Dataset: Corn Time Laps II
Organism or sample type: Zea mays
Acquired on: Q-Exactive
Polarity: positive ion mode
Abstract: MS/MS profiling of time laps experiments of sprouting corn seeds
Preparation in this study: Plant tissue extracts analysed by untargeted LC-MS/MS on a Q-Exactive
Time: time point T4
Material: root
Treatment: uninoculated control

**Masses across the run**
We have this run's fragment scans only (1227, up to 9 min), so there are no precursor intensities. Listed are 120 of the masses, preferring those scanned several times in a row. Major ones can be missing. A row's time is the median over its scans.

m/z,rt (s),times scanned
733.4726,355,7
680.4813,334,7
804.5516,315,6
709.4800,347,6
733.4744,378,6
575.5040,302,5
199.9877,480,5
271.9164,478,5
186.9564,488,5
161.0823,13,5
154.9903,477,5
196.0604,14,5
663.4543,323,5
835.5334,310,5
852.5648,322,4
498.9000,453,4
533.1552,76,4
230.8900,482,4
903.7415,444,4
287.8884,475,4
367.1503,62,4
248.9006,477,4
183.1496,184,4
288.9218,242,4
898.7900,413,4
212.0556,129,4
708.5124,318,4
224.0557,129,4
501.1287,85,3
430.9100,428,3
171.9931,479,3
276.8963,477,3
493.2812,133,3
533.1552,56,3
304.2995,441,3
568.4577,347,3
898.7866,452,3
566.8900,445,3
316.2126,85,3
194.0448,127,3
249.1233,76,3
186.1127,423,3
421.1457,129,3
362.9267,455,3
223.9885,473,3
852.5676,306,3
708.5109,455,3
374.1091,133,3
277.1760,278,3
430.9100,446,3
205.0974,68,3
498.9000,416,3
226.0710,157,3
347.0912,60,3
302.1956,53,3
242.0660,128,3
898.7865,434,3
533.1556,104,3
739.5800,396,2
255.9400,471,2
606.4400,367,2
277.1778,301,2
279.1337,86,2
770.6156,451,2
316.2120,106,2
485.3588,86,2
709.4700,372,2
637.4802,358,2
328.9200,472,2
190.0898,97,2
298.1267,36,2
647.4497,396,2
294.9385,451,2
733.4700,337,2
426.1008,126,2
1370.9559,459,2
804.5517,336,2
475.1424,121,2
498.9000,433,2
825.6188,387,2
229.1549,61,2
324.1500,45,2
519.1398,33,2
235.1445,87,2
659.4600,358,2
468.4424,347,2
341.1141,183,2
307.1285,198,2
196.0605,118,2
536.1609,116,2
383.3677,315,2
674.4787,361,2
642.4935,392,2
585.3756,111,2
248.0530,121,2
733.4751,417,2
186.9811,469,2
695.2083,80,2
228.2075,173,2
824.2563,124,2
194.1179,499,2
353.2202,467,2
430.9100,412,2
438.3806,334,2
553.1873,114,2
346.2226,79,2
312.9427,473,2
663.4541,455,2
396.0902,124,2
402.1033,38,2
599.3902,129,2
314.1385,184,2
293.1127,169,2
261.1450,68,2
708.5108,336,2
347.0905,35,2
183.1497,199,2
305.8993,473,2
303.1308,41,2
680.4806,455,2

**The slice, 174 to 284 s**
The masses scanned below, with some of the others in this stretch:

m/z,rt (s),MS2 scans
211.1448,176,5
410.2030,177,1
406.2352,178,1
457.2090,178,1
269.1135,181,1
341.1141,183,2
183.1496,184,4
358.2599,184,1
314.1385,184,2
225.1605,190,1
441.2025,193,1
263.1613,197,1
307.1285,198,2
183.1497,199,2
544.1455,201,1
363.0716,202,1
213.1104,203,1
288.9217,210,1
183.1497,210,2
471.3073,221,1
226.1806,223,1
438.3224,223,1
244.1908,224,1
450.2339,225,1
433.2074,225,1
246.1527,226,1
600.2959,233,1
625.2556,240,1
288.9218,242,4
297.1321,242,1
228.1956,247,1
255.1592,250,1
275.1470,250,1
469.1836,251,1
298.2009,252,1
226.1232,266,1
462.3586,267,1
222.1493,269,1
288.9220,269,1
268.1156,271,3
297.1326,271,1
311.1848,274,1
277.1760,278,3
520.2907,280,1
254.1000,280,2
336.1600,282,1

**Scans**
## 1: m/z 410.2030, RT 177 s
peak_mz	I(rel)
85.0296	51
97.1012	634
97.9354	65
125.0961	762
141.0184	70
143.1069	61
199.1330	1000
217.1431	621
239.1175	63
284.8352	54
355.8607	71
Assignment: Likely formula C17H28O10 ([M+NH4]+, ion C17H32NO10+).

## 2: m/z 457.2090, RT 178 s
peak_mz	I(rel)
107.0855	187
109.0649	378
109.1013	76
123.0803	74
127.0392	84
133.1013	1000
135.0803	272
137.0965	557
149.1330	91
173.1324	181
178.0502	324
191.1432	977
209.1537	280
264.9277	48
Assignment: Likely formula C22H32O10 ([M+H]+, ion C22H33O10+). Likely class: Fatty Acyls.
Candidates for C22H32O10 [M+H]+, with the chance of each:
CC1=CC(=O)CC(C)(C)C1C=CC(C)OC1OC(COC(=O)CC(=O)O)C(O)C(O)C1O (in silico): 0.19
other: 0.81

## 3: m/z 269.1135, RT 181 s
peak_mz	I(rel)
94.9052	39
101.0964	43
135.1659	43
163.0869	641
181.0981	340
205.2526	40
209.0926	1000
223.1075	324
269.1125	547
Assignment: Likely formula C12H16N2O5 ([M+H]+, ion C12H17N2O5+). Likely class: Carboxylic acids and derivatives.

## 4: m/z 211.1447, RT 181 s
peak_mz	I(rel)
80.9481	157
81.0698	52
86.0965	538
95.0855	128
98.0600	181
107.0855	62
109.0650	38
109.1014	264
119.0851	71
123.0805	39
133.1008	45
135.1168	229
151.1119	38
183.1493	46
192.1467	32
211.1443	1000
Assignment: Likely formula C11H18N2O2 ([M+H]+, ion C11H19N2O2+).

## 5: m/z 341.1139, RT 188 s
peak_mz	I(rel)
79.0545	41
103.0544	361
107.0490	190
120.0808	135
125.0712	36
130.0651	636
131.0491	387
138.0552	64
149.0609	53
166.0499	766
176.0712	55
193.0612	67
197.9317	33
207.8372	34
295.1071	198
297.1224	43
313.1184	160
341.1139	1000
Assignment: Ion formula probably C18H17N2O5+.

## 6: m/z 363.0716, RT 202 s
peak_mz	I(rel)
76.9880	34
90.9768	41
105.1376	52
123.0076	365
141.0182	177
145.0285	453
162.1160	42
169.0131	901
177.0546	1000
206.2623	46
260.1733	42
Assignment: Ion formula probably C17H15O9+.

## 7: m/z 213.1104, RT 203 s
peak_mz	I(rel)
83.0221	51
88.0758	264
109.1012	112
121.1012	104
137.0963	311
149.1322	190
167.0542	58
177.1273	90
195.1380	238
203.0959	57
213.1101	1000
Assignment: Small ions: 137.0963 C9H13O+, 121.1012 C9H13+, 109.1012 C8H13+, 88.0758 C4H10NO+.

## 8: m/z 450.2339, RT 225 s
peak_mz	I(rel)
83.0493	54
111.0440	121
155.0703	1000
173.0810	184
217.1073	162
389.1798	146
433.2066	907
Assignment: Mass differences fit NH3 to 433.2066. Likely 1,4,7,14,17,20-hexaoxacyclohexacosane-8,13,21,26-tetrone, O=C1CCCCC(=O)OCCOCCOC(=O)CCCCC(=O)OCCOCCO1 (C20H32O10, [M+NH4]+). Likely class: Carboxylic acids and derivatives.
Candidates for C20H32O10 [M+NH4]+, with the chance of each:
1,4,7,14,17,20-hexaoxacyclohexacosane-8,13,21,26-tetrone, O=C1CCCCC(=O)OCCOCCOC(=O)CCCCC(=O)OCCOCCO1: 0.73
other: 0.27

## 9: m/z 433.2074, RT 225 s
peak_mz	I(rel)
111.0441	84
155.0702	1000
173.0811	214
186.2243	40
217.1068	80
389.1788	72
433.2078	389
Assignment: Elutes with scan 8, and together they fit one molecule, C20H32O10, as [M+NH4]+ there and [M+H]+ here. [M+H]+ of C20H32O10; best candidate, uncertain: 1,4,7,14,17,20-hexaoxacyclohexacosane-8,13,21,26-tetrone, O=C1CCCCC(=O)OCCOCCOC(=O)CCCCC(=O)OCCOCCO1. Likely class: Carboxylic acids and derivatives.
Candidates for C20H32O10 [M+H]+, with the chance of each:
1,4,7,14,17,20-hexaoxacyclohexacosane-8,13,21,26-tetrone, O=C1CCCCC(=O)OCCOCCOC(=O)CCCCC(=O)OCCOCCO1: 0.64
other: 0.36

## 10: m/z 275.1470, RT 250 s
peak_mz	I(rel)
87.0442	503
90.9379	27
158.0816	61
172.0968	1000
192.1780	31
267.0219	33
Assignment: No annotation.

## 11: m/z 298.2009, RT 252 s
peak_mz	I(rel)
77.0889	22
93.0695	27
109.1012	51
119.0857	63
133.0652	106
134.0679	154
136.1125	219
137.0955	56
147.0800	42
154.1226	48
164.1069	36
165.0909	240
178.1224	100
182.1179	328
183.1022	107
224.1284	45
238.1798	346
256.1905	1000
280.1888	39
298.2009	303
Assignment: Ion formula probably C16H28NO4+.

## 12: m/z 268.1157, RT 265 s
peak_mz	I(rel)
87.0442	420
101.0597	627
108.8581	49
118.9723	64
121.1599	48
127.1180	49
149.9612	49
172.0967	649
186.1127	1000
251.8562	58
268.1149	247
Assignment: Ion formula probably C11H19NNaO5+. This ion alone may not settle the call.

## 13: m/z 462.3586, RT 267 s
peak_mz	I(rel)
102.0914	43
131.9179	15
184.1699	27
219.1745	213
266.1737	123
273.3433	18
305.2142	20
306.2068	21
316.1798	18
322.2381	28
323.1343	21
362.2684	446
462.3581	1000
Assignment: Likely formula C28H47NO4 ([M+H]+, ion C28H48NO4+).
Candidates for C28H47NO4 [M+H]+, with the chance of each:
CC(C)(C)c1cc(CCC(=O)OCCN2C(C)(C)CC(O)CC2(C)C)cc(C(C)(C)C)c1O (in silico): 0.21
CC(C)(C)c1cc(CCC(=O)OC2CC(C)(C)N(CCO)C(C)(C)C2)cc(C(C)(C)C)c1O: 0.04
CCCCc1cc(CCC(=O)OCCN2C(C)(C)CC(O)CC2(C)C)cc(CCCC)c1O: 0.04
other: 0.71

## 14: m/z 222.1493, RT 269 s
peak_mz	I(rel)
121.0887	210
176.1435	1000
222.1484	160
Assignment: Composition C13H20NO2+; not identified further.

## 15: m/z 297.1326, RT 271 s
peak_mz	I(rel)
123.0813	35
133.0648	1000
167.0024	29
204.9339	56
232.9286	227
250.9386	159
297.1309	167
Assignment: Likely formula C15H20O6 ([M+H]+, ion C15H21O6+).

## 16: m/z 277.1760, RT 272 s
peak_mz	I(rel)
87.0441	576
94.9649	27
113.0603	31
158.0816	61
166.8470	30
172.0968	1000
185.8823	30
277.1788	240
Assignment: Ion formula probably C12H25N2O5+.

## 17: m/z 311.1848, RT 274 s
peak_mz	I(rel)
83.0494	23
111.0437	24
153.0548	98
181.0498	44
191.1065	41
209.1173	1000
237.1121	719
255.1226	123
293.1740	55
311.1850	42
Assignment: Mass differences fit C4H8 to 255.1226. Likely formula C17H26O5 ([M+H]+, ion C17H27O5+).

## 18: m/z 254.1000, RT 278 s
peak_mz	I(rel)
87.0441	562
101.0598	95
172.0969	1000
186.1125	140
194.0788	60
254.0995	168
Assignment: [M+Na]+ of C10H17NO5; best candidate, uncertain: 2-[acetyl(2-acetyloxyethyl)amino]ethyl acetate, CC(=O)OCCN(CCOC(C)=O)C(C)=O. Likely class: Carboxylic acids and derivatives.
Candidates for C10H17NO5 [M+Na]+, with the chance of each:
2-[acetyl(2-acetyloxyethyl)amino]ethyl acetate, CC(=O)OCCN(CCOC(C)=O)C(C)=O: 0.65
other: 0.35

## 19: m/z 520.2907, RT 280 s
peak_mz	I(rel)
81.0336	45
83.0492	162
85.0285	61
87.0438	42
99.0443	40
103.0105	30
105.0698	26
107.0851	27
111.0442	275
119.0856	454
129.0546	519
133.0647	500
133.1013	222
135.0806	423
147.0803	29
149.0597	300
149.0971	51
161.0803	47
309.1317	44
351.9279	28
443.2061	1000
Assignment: Likely formula C28H38O8 ([M+NH4]+, ion C28H42NO8+).

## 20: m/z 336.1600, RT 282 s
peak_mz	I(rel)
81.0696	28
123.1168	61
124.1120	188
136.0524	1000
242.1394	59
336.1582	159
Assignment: Small ions: 124.1120 C8H14N+, 123.1168 C9H15+. Candidate ion formulas, none certain: C21H22NO3+ 0.90.

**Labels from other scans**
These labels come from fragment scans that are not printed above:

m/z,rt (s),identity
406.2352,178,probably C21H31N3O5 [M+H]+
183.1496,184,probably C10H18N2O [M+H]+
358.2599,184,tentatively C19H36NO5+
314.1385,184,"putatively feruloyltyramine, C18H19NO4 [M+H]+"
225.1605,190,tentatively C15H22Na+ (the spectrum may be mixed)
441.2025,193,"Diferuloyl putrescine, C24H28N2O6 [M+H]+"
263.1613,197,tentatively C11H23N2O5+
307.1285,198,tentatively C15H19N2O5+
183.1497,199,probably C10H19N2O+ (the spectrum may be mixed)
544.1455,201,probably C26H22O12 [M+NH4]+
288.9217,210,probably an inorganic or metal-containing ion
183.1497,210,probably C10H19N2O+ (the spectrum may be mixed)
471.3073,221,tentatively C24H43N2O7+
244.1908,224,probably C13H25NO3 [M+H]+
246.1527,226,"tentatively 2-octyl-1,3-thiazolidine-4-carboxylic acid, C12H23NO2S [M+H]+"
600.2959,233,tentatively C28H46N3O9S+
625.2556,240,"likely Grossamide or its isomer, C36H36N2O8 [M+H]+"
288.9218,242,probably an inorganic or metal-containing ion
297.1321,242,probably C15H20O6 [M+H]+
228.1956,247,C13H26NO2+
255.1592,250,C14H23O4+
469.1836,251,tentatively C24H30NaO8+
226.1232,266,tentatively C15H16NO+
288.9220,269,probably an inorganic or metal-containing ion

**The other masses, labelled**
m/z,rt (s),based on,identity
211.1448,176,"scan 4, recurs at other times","probably C11H18N2O2 [M+H]+ (perhaps background, or a peak's tail)"
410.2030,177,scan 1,probably C17H28O10 [M+NH4]+
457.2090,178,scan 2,probably C22H32O10 [M+H]+
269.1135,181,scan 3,probably C12H16N2O5 [M+H]+
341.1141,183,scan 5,tentatively C18H17N2O5+
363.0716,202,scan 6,tentatively C17H15O9+
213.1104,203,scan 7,unknown
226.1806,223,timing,probably [M+H-H2O]+ of the molecule that gives 244.1908 (C13H25NO3)
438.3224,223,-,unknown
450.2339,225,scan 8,"likely 1,4,7,14,17,20-hexaoxacyclohexacosane-8,13,21,26-tetrone, C20H32O10 [M+NH4]+, usually a lab contaminant"
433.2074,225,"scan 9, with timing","probably [M+H]+ of the molecule that gives 450.2339 (C20H32O10), usually a lab contaminant"
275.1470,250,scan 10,unknown
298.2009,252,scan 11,tentatively C16H28NO4+
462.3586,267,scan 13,probably C28H47NO4 [M+H]+
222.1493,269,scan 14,C13H20NO2+
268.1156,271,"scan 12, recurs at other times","tentatively C11H19NNaO5+ (perhaps background, or a peak's tail)"
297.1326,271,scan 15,probably C15H20O6 [M+H]+
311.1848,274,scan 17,probably C17H26O5 [M+H]+
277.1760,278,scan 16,tentatively C12H25N2O5+
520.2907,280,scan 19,probably C28H38O8 [M+NH4]+
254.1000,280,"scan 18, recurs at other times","tentatively 2-[acetyl(2-acetyloxyethyl)amino]ethyl acetate, C10H17NO5 [M+Na]+, usually a lab contaminant (perhaps background, or a peak's tail)"
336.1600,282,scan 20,unknown

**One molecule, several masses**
- At 224 s, 2 masses probably come from one molecule, C13H25NO3: 244.1908 [M+H]+ and 226.1806 [M+H-H2O]+.
- At 225 s, 2 masses probably come from one molecule, likely 1,4,7,14,17,20-hexaoxacyclohexacosane-8,13,21,26-tetrone (C20H32O10), usually a lab contaminant: 450.2339 [M+NH4]+ and 433.2074 [M+H]+.